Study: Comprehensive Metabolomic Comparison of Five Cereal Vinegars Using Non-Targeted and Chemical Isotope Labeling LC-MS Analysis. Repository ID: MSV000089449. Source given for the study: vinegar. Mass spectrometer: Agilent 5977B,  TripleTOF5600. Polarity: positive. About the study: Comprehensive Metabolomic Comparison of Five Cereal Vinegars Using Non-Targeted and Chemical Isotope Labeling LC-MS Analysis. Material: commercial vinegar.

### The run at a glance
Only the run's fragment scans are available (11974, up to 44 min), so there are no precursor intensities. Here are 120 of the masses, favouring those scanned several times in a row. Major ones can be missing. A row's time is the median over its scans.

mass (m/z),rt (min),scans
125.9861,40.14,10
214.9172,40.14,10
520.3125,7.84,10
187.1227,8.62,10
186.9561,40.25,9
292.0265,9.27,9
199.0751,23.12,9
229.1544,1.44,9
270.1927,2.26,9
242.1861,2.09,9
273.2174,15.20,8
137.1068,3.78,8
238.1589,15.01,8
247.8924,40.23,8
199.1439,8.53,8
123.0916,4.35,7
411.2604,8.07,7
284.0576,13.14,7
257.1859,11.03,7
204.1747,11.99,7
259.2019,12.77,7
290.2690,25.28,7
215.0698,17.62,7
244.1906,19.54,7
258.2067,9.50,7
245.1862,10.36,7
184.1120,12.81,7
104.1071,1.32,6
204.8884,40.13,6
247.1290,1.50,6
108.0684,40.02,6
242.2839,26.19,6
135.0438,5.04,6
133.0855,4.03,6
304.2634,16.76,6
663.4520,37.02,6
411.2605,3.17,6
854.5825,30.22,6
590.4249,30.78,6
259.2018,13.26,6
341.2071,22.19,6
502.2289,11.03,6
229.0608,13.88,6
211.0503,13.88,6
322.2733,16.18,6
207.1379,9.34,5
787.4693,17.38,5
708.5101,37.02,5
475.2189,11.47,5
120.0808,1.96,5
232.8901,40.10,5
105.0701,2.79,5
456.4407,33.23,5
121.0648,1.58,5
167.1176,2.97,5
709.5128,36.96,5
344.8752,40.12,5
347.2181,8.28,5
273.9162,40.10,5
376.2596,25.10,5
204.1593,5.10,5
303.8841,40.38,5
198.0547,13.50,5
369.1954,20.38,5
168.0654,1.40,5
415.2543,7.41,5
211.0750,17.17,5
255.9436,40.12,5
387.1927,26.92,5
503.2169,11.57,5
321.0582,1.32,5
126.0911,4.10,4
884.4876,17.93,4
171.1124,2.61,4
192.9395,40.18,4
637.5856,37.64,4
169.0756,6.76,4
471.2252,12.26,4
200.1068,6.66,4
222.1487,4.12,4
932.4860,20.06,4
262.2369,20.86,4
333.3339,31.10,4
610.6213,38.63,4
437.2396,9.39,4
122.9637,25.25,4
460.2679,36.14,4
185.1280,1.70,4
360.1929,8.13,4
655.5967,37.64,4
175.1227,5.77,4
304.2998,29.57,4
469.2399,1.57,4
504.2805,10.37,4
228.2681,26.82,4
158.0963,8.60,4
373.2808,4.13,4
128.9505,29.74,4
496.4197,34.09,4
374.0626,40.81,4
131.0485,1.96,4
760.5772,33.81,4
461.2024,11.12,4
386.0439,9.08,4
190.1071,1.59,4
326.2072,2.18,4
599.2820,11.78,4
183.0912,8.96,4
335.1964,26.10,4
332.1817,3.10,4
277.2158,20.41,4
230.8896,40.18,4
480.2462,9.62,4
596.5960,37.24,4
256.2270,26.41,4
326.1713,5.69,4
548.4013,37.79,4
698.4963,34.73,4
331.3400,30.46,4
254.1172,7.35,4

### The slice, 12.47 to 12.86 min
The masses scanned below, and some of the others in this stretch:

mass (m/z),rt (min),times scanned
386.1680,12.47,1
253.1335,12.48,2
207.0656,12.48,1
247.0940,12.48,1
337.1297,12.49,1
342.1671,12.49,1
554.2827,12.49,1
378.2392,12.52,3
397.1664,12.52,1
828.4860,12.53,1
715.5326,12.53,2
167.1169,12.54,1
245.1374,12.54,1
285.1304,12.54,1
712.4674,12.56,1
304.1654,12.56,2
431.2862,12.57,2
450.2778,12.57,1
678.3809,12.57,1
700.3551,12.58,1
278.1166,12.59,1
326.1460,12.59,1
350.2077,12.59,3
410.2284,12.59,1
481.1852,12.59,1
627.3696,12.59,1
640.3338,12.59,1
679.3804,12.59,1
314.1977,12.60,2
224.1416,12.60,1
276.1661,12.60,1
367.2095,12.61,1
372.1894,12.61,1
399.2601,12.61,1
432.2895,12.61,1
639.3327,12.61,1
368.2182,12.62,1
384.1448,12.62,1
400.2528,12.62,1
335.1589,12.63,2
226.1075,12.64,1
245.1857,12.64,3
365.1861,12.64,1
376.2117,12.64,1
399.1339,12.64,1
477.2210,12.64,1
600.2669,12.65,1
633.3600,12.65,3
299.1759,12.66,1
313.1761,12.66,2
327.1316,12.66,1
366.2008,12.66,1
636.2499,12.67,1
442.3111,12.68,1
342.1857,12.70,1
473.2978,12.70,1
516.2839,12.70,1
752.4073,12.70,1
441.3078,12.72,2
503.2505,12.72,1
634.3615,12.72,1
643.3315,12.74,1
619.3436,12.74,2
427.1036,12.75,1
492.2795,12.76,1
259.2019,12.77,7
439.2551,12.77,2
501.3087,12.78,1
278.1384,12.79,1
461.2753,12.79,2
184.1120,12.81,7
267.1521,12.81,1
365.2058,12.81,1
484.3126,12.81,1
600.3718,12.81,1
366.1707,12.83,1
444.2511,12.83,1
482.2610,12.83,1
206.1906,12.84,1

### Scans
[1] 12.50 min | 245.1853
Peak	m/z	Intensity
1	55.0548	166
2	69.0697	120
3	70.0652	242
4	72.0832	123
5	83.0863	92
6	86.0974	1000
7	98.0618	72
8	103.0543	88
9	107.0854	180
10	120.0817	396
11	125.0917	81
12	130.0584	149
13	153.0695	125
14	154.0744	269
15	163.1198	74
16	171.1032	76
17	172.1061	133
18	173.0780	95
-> C12H25N2O3+; most likely C12H24N2O3 as [M+H]+. No structure assigned. Confidence 0.81. Likely class: Carboxylic acids and derivatives.
Peak formulas, by exact mass: 55.0548 C4H7+ | 69.0697 C5H9+ | 70.0652 C4H8N+ | 83.0863 C6H11+ | 86.0974 C5H12N+ | 103.0543 C8H7+ | 107.0854 C8H11+ | 120.0817 C8H10N+

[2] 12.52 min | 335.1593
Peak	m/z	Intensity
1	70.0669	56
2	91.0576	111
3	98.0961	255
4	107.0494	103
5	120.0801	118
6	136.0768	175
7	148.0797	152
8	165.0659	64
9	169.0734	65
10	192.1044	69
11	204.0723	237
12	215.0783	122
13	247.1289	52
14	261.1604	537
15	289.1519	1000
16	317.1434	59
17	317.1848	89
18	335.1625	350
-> C17H23N2O5+; most likely C17H22N2O5 as [M+H]+. No structure assigned.

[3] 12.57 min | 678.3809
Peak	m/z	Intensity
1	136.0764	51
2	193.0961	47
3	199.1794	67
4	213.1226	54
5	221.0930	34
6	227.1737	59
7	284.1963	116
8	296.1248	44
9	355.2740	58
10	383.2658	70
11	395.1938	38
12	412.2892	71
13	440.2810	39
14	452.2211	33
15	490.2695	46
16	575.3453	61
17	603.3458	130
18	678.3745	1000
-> By mass alone: 136.0764 C8H10NO+. Often a marker: 136.0764 (tyrosine immonium); isomers are possible.

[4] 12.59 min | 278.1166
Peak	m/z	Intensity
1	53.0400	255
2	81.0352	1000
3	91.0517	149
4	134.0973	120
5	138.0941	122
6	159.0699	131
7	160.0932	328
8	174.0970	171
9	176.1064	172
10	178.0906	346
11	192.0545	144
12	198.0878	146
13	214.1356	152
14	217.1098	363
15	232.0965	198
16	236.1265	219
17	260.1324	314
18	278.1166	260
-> By mass alone: 134.0973 C9H12N+.

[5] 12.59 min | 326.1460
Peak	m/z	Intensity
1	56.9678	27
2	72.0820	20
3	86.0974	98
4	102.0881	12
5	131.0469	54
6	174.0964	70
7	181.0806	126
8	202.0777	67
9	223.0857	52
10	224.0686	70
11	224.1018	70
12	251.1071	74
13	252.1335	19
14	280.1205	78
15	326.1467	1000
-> C16H21N3NaO3+; most likely C16H21N3O3 as [M+Na]+. No structure assigned. Another ion of the same compound would help confirm this. Confidence 0.86.
Peak formulas, by exact mass: 72.0820 C4H10N+ | 86.0974 C5H12N+ | 131.0469 C7H8NaO+ | 224.0686 C12H11NNaO2+ | 280.1205 C15H17N2NaO2+• | 326.1467 precursor

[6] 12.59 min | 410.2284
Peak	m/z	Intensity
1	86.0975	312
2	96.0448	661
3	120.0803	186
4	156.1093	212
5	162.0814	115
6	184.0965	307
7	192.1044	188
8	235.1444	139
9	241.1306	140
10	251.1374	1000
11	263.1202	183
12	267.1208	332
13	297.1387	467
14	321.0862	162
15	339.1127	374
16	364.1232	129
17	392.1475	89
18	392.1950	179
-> By mass alone: 120.0803 C8H10N+, 86.0975 C5H12N+. Often a marker: 120.0803 (phenylalanine immonium), 86.0975 (leucine or isoleucine immonium); isomers are possible.

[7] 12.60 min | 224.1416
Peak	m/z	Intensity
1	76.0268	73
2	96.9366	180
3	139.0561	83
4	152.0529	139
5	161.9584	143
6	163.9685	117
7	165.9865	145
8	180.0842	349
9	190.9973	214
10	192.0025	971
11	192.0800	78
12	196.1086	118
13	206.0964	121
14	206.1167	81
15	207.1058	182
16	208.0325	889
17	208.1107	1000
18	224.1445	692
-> Best ion formula, uncertain: C16H18N+. This spectrum alone may not be enough to confirm it. Much of the strong signal is not assigned to this ion.

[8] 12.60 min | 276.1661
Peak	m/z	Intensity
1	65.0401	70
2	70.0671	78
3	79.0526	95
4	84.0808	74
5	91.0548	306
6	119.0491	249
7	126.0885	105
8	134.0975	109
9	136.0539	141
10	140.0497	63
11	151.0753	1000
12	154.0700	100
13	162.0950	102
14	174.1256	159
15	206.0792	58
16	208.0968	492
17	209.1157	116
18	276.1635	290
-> No confident match or formula.

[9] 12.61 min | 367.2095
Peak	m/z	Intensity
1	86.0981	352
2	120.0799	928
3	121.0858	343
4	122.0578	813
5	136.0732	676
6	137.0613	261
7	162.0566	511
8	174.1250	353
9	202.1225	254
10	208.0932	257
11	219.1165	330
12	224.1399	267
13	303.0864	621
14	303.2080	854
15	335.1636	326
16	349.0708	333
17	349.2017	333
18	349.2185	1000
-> Neutral losses: H2O to 349.2017.

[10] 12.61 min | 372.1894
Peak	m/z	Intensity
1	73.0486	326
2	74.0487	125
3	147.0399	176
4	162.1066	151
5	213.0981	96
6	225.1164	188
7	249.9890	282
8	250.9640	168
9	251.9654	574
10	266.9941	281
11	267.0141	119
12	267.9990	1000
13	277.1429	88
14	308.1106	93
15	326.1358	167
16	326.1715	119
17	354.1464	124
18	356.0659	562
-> Composition C18H27N3NaO4+; not identified further. Another ion of the same compound would help confirm this. Much of the strong signal is not assigned to this ion.

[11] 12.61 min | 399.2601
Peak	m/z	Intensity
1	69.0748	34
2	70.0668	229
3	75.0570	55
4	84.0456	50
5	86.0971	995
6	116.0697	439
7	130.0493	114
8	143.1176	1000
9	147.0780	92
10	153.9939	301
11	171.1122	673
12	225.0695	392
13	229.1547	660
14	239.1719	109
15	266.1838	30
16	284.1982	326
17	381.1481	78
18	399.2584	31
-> Tentatively Ile-Gly-Leu-Pro, CCC(C)C(N)C(=O)NCC(=O)NC(CC(C)C)C(=O)N1CCCC1C(=O)O or a related isomer (C19H34N4O5, [M+H]+). Confidence 0.52.
Peak formulas, by exact mass: 84.0456 C4H6NO+ | 86.0971 C5H12N+ | 130.0493 C5H8NO3+ | 143.1176 C7H15N2O+ | 171.1122 C8H15N2O2+ | 229.1547 C11H21N2O3+ | 239.1719 C8H23N4O4+ | 284.1982 C14H26N3O3+ | 399.2584 precursor

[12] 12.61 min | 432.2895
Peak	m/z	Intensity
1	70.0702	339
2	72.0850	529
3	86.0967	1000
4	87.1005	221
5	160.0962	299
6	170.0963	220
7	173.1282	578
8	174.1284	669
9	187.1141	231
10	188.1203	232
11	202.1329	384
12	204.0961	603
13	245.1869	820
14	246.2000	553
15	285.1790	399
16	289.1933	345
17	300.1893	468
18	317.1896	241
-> By mass alone: 174.1284 C12H16N+, 170.0963 C12H12N+, 86.0967 C5H12N+. Often a marker: 86.0967 (leucine or isoleucine immonium); isomers are possible.

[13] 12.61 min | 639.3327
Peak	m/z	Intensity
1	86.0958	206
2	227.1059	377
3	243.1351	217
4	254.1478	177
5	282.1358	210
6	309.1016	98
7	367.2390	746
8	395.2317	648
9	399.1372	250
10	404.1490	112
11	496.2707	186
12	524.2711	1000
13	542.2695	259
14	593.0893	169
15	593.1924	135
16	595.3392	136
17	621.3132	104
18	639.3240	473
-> By mass alone: 86.0958 C5H12N+. Often a marker: 86.0958 (leucine or isoleucine immonium); isomers are possible.

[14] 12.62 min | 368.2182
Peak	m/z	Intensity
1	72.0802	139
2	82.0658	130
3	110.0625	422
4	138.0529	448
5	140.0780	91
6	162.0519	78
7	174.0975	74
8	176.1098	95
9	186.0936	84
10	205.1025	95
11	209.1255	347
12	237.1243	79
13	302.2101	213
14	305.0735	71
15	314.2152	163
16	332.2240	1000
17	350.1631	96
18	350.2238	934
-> Best ion formula, uncertain: C18H30N3O5+. Another ion of the same compound would help confirm this. Much of the strong signal is not assigned to this ion.

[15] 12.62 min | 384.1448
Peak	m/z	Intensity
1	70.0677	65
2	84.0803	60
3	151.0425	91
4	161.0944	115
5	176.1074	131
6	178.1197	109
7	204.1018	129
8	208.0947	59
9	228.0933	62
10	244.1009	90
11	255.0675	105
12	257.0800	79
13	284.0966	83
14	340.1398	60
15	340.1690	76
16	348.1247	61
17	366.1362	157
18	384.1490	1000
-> Neutral losses: H2O to 366.1362, 2 H2O to 348.1247. By mass alone: 84.0803 C5H10N+. Often a marker: 84.0803 (lysine or pipecolate immonium); isomers are possible. Formula candidates: C16H27NNaO6S+, score 0.15.

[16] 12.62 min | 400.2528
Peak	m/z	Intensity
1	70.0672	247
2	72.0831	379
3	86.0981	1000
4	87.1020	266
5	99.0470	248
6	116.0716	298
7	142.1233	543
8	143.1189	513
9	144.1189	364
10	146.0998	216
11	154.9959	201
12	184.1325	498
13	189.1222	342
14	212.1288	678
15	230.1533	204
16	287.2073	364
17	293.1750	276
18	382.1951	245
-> By mass alone: 143.1189 C7H15N2O+, 142.1233 C8H16NO+, 116.0716 C5H10NO2+.

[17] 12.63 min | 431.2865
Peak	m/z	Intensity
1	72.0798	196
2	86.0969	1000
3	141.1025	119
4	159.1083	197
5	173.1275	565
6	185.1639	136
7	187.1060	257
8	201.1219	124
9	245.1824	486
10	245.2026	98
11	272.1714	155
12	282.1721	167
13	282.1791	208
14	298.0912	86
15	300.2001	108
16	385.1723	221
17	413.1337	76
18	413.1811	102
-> Best ion formula, uncertain: C20H39N4O6+. Confidence 0.54.
Peak formulas, by exact mass: 72.0798 C4H10N+ | 86.0969 C5H12N+ | 141.1025 C7H13N2O+ | 173.1275 C8H17N2O2+ | 185.1639 C10H21N2O+ | 282.1721 C15H24NO4+

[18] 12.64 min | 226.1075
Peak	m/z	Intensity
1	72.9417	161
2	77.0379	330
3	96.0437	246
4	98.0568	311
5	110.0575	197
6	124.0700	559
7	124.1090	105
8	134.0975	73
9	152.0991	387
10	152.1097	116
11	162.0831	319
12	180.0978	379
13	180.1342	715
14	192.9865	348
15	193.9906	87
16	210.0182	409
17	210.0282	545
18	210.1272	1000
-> Best ion formula, uncertain: C11H16NO4+. This spectrum alone may not be enough to confirm it. Much of the strong signal is not assigned to this ion.

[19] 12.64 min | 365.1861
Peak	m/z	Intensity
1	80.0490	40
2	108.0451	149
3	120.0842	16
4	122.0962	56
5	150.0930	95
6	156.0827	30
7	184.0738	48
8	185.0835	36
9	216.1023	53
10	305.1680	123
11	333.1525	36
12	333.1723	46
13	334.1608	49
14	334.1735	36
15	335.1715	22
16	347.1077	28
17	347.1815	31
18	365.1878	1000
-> By mass alone: 122.0962 C8H12N+, 108.0451 C6H6NO+, 80.0490 C5H6N+.

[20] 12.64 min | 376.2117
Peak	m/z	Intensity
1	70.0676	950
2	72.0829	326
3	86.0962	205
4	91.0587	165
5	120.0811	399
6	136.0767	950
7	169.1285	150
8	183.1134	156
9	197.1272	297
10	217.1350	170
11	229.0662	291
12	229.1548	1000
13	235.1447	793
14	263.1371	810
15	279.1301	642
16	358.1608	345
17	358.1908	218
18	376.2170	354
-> By mass alone: 136.0767 C8H10NO+, 120.0811 C8H10N+, 86.0962 C5H12N+. Often a marker: 136.0767 (tyrosine immonium), 120.0811 (phenylalanine immonium), 86.0962 (leucine or isoleucine immonium); isomers are possible.

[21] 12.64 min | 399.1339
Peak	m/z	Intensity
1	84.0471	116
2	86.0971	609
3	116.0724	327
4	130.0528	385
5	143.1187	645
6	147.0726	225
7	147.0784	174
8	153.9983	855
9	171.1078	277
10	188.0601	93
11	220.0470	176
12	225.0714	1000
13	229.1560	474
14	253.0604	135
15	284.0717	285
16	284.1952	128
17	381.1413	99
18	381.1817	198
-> By mass alone: 143.1187 C7H15N2O+, 86.0971 C5H12N+. Often a marker: 86.0971 (leucine or isoleucine immonium); isomers are possible.

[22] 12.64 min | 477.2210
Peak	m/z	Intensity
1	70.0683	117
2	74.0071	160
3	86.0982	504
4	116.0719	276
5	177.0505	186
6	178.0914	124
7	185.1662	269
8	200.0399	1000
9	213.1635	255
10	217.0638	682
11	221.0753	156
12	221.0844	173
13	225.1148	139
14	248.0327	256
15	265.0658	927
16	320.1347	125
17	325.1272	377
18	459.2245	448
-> By mass alone: 116.0719 C5H10NO2+.

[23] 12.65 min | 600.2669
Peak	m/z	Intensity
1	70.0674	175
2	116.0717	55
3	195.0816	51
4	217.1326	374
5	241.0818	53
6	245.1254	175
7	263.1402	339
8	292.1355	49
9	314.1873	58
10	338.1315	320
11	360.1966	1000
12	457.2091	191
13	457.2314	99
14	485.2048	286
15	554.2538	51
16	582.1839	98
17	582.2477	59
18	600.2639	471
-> C29H38N5O9+; most likely C29H37N5O9 as [M+H]+. No structure assigned. Confidence 0.95. Likely class: Polypeptides.
Structure candidates for C29H37N5O9 [M+H]+, most likely first: O=C(O)CCC(NC(=O)C1CCC(=O)N1)C(=O)N1CCCC1C(=O)NC(Cc1ccccc1)C(=O)N1CCCC1C(=O)O (in silico) 13% | none of these 87%
Peak formulas, by exact mass: 116.0717 C5H10NO2+ | 195.0816 C14H11O+ | 241.0818 C10H13N2O5+ | 245.1254 C9H17N4O4+ | 263.1402 C14H19N2O3+ | 292.1355 C19H18NO2+ | 314.1873 C18H24N3O2+ | 338.1315 C10H20N5O8+ | 457.2091 C23H29N4O6+ | 485.2048 C24H29N4O7+ | 600.2639 precursor

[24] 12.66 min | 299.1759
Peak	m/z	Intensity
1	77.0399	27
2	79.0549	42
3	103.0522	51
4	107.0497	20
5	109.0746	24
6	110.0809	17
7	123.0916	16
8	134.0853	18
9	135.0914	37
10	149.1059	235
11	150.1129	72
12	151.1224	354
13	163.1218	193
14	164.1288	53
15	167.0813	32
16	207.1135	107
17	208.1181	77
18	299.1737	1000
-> By mass alone: 164.1288 C7H18NO3+, 150.1129 C6H16NO3+, 135.0914 C8H11N2+, 107.0497 C7H7O+, 79.0549 C6H7+.

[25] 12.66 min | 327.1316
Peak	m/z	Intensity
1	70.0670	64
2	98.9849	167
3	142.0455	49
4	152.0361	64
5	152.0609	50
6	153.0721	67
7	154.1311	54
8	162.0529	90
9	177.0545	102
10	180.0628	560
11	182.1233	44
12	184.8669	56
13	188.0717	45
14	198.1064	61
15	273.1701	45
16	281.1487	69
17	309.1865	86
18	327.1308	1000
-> Best ion formula, uncertain: C16H20N2NaO4+. Confidence 0.57.
Peak formulas, by exact mass: 162.0529 C7H9NNaO2+ | 177.0545 C10H9O3+ | 180.0628 C7H11NNaO3+ | 188.0717 C11H10NO2+ | 327.1308 precursor

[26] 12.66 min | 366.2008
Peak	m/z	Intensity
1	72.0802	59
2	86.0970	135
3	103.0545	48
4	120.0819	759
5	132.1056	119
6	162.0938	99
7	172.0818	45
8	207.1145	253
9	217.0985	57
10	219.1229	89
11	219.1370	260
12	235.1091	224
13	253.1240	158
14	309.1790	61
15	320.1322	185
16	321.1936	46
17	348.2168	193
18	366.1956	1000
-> By mass alone: 120.0819 C8H10N+, 103.0545 C8H7+, 86.0970 C5H12N+, 72.0802 C4H10N+. Often a marker: 120.0819 (phenylalanine immonium), 86.0970 (leucine or isoleucine immonium); isomers are possible.

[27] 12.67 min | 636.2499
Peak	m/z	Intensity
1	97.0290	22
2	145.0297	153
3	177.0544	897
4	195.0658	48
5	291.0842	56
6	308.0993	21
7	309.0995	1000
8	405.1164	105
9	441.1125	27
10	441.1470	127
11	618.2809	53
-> Composition C27H42NO16+; not identified further. Confidence 1.00. Likely class: Cinnamic acids and derivatives.
Peak formulas, by exact mass: 145.0297 C9H5O2+ | 177.0544 C10H9O3+ | 195.0658 C10H11O4+ | 441.1470 C13H29O16+

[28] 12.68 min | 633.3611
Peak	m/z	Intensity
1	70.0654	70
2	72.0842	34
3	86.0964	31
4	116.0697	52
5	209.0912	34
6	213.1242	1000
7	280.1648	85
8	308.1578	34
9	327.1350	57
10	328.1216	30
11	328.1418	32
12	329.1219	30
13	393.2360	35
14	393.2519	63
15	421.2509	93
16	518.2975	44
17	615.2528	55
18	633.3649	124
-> C31H49N6O8+; most likely C31H48N6O8 as [M+H]+. No structure assigned. Confidence 0.95. Likely class: Polypeptides.
Structure candidates for C31H48N6O8 [M+H]+, most likely first: CCC(C)C(NC(=O)C(NC(=O)C1CCCN1C(=O)C1CCC(=O)N1)C(C)C)C(=O)N1CCCC1C(=O)N1CCCC1C(=O)O (in silico) 15% | CC(C)CC(NC(=O)C(NC(=O)C1CCCN1C(=O)C1CCC(=O)N1)C(C)C)C(=O)N1CCCC1C(=O)N1CCCC1C(=O)O (in silico) 4% | none of these 81%
Peak formulas, by exact mass: 70.0654 C4H8N+ | 213.1242 C10H17N2O3+ | 421.2509 C26H33N2O3+ | 518.2975 C26H40N5O6+ | 633.3649 precursor

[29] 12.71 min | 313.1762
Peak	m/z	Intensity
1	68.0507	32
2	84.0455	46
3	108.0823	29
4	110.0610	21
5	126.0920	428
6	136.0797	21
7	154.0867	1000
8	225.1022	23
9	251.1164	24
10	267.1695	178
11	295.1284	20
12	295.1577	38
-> C15H25N2O5+; most likely C15H24N2O5 as [M+H]+. No structure assigned. Confidence 0.96. Likely class: Carboxylic acids and derivatives.
Peak formulas, by exact mass: 84.0455 C4H6NO+ | 126.0920 C7H12NO+ | 154.0867 C8H12NO2+ | 267.1695 C14H23N2O3+ (loss of CH2O2)

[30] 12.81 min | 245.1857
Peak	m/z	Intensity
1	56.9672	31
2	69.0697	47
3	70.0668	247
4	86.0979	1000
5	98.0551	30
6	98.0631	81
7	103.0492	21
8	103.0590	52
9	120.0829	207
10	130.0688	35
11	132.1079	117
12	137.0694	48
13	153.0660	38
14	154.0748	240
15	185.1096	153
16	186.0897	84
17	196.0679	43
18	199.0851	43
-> Best ion formula, uncertain: C12H25N2O3+. May be an in-source fragment.

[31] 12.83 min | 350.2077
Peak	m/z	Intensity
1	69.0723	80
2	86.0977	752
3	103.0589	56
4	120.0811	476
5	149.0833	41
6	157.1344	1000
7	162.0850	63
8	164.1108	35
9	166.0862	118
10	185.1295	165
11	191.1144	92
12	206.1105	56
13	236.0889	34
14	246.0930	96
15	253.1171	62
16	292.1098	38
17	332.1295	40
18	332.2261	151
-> Tentatively Ala-Leu-Phe, CC(C)CC(NC(=O)C(C)N)C(=O)NC(Cc1ccccc1)C(=O)O or a related isomer (C18H27N3O4, [M+H]+). Confidence 0.52. Likely class: Polypeptides.
Structure candidates for C18H27N3O4 [M+H]+, most likely first: Ala-Leu-Phe, CC(C)CC(NC(=O)C(C)N)C(=O)NC(Cc1ccccc1)C(=O)O 40% | Ala-Ile-Phe, CCC(C)C(NC(=O)C(C)N)C(=O)NC(Cc1ccccc1)C(=O)O 4% | Ala-Phe-Leu, CC(C)CC(NC(=O)C(Cc1ccccc1)NC(=O)C(C)N)C(=O)O 3% | none of these 53%
Peak formulas, by exact mass: 86.0977 C5H12N+ | 120.0811 C8H10N+ | 157.1344 C8H17N2O+ | 166.0862 C9H12NO2+ | 185.1295 C9H17N2O2+ | 253.1171 C12H17N2O4+ (loss of C6H11N)

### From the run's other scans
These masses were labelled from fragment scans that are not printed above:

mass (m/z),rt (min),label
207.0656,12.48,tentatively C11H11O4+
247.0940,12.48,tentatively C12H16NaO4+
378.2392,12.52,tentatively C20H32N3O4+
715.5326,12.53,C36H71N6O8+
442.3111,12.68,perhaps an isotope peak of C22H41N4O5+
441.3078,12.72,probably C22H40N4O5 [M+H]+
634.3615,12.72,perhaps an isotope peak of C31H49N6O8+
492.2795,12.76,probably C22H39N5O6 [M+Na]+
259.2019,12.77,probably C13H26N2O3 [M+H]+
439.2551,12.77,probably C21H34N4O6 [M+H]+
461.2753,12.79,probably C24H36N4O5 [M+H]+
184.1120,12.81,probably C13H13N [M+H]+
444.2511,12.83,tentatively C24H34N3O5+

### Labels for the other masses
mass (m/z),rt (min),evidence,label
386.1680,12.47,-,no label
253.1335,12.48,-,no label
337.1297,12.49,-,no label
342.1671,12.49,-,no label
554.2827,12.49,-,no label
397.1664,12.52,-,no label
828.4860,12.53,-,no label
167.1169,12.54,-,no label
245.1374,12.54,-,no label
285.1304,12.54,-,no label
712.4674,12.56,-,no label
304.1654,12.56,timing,probably [M+H]+ of the molecule that gives 326.1460 (C16H21N3O3)
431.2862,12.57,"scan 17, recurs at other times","tentatively C20H39N4O6+ (perhaps background, or a peak's tail)"
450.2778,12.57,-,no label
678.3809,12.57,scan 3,no label
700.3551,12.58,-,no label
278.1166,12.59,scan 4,no label
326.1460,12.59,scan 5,probably C16H21N3O3 [M+Na]+
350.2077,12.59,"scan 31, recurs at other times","tentatively Ala-Leu-Phe or an isomer, C18H27N3O4 [M+H]+ (perhaps background, or a peak's tail)"
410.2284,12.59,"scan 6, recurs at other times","no label (perhaps background, or a peak's tail)"
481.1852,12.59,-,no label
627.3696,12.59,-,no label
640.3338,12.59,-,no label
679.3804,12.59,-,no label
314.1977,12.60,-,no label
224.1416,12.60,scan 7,tentatively C16H18N+ (the spectrum may be mixed)
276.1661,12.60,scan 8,no label
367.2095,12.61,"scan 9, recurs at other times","no label (perhaps background, or a peak's tail)"
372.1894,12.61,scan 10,probably C18H27N3NaO4+ (the spectrum may be mixed)
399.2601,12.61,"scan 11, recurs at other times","tentatively Ile-Gly-Leu-Pro or an isomer, C19H34N4O5 [M+H]+ (perhaps background, or a peak's tail)"
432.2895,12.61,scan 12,no label
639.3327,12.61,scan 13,no label
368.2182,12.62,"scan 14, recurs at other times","tentatively C18H30N3O5+ (the spectrum may be mixed) (perhaps background, or a peak's tail)"
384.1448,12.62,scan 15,no label
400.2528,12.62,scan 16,no label
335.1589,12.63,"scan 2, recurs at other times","probably C17H22N2O5 [M+H]+ (perhaps background, or a peak's tail)"
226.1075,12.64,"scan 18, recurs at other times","tentatively C11H16NO4+ (the spectrum may be mixed) (perhaps background, or a peak's tail)"
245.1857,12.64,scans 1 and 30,probably C12H24N2O3 [M+H]+
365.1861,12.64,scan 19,no label
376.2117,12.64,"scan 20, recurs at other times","no label (perhaps background, or a peak's tail)"
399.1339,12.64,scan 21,no label
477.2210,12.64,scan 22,no label
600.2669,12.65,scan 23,probably C29H37N5O9 [M+H]+
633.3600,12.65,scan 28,probably C31H48N6O8 [M+H]+
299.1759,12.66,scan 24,no label
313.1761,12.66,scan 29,probably C15H24N2O5 [M+H]+
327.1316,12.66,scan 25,tentatively C16H20N2NaO4+
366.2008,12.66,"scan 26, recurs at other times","no label (perhaps background, or a peak's tail)"
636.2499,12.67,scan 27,C27H42NO16+
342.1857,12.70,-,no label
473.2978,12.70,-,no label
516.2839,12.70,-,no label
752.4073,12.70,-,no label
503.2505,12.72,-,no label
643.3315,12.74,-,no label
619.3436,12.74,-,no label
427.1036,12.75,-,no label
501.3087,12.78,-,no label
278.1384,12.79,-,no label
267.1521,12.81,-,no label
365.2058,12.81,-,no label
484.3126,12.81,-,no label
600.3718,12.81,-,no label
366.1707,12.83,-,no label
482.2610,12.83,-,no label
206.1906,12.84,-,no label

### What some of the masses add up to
- At 12.59 min, 2 masses probably come from one molecule, C16H21N3O3: 326.1460 [M+Na]+ and 304.1654 [M+H]+.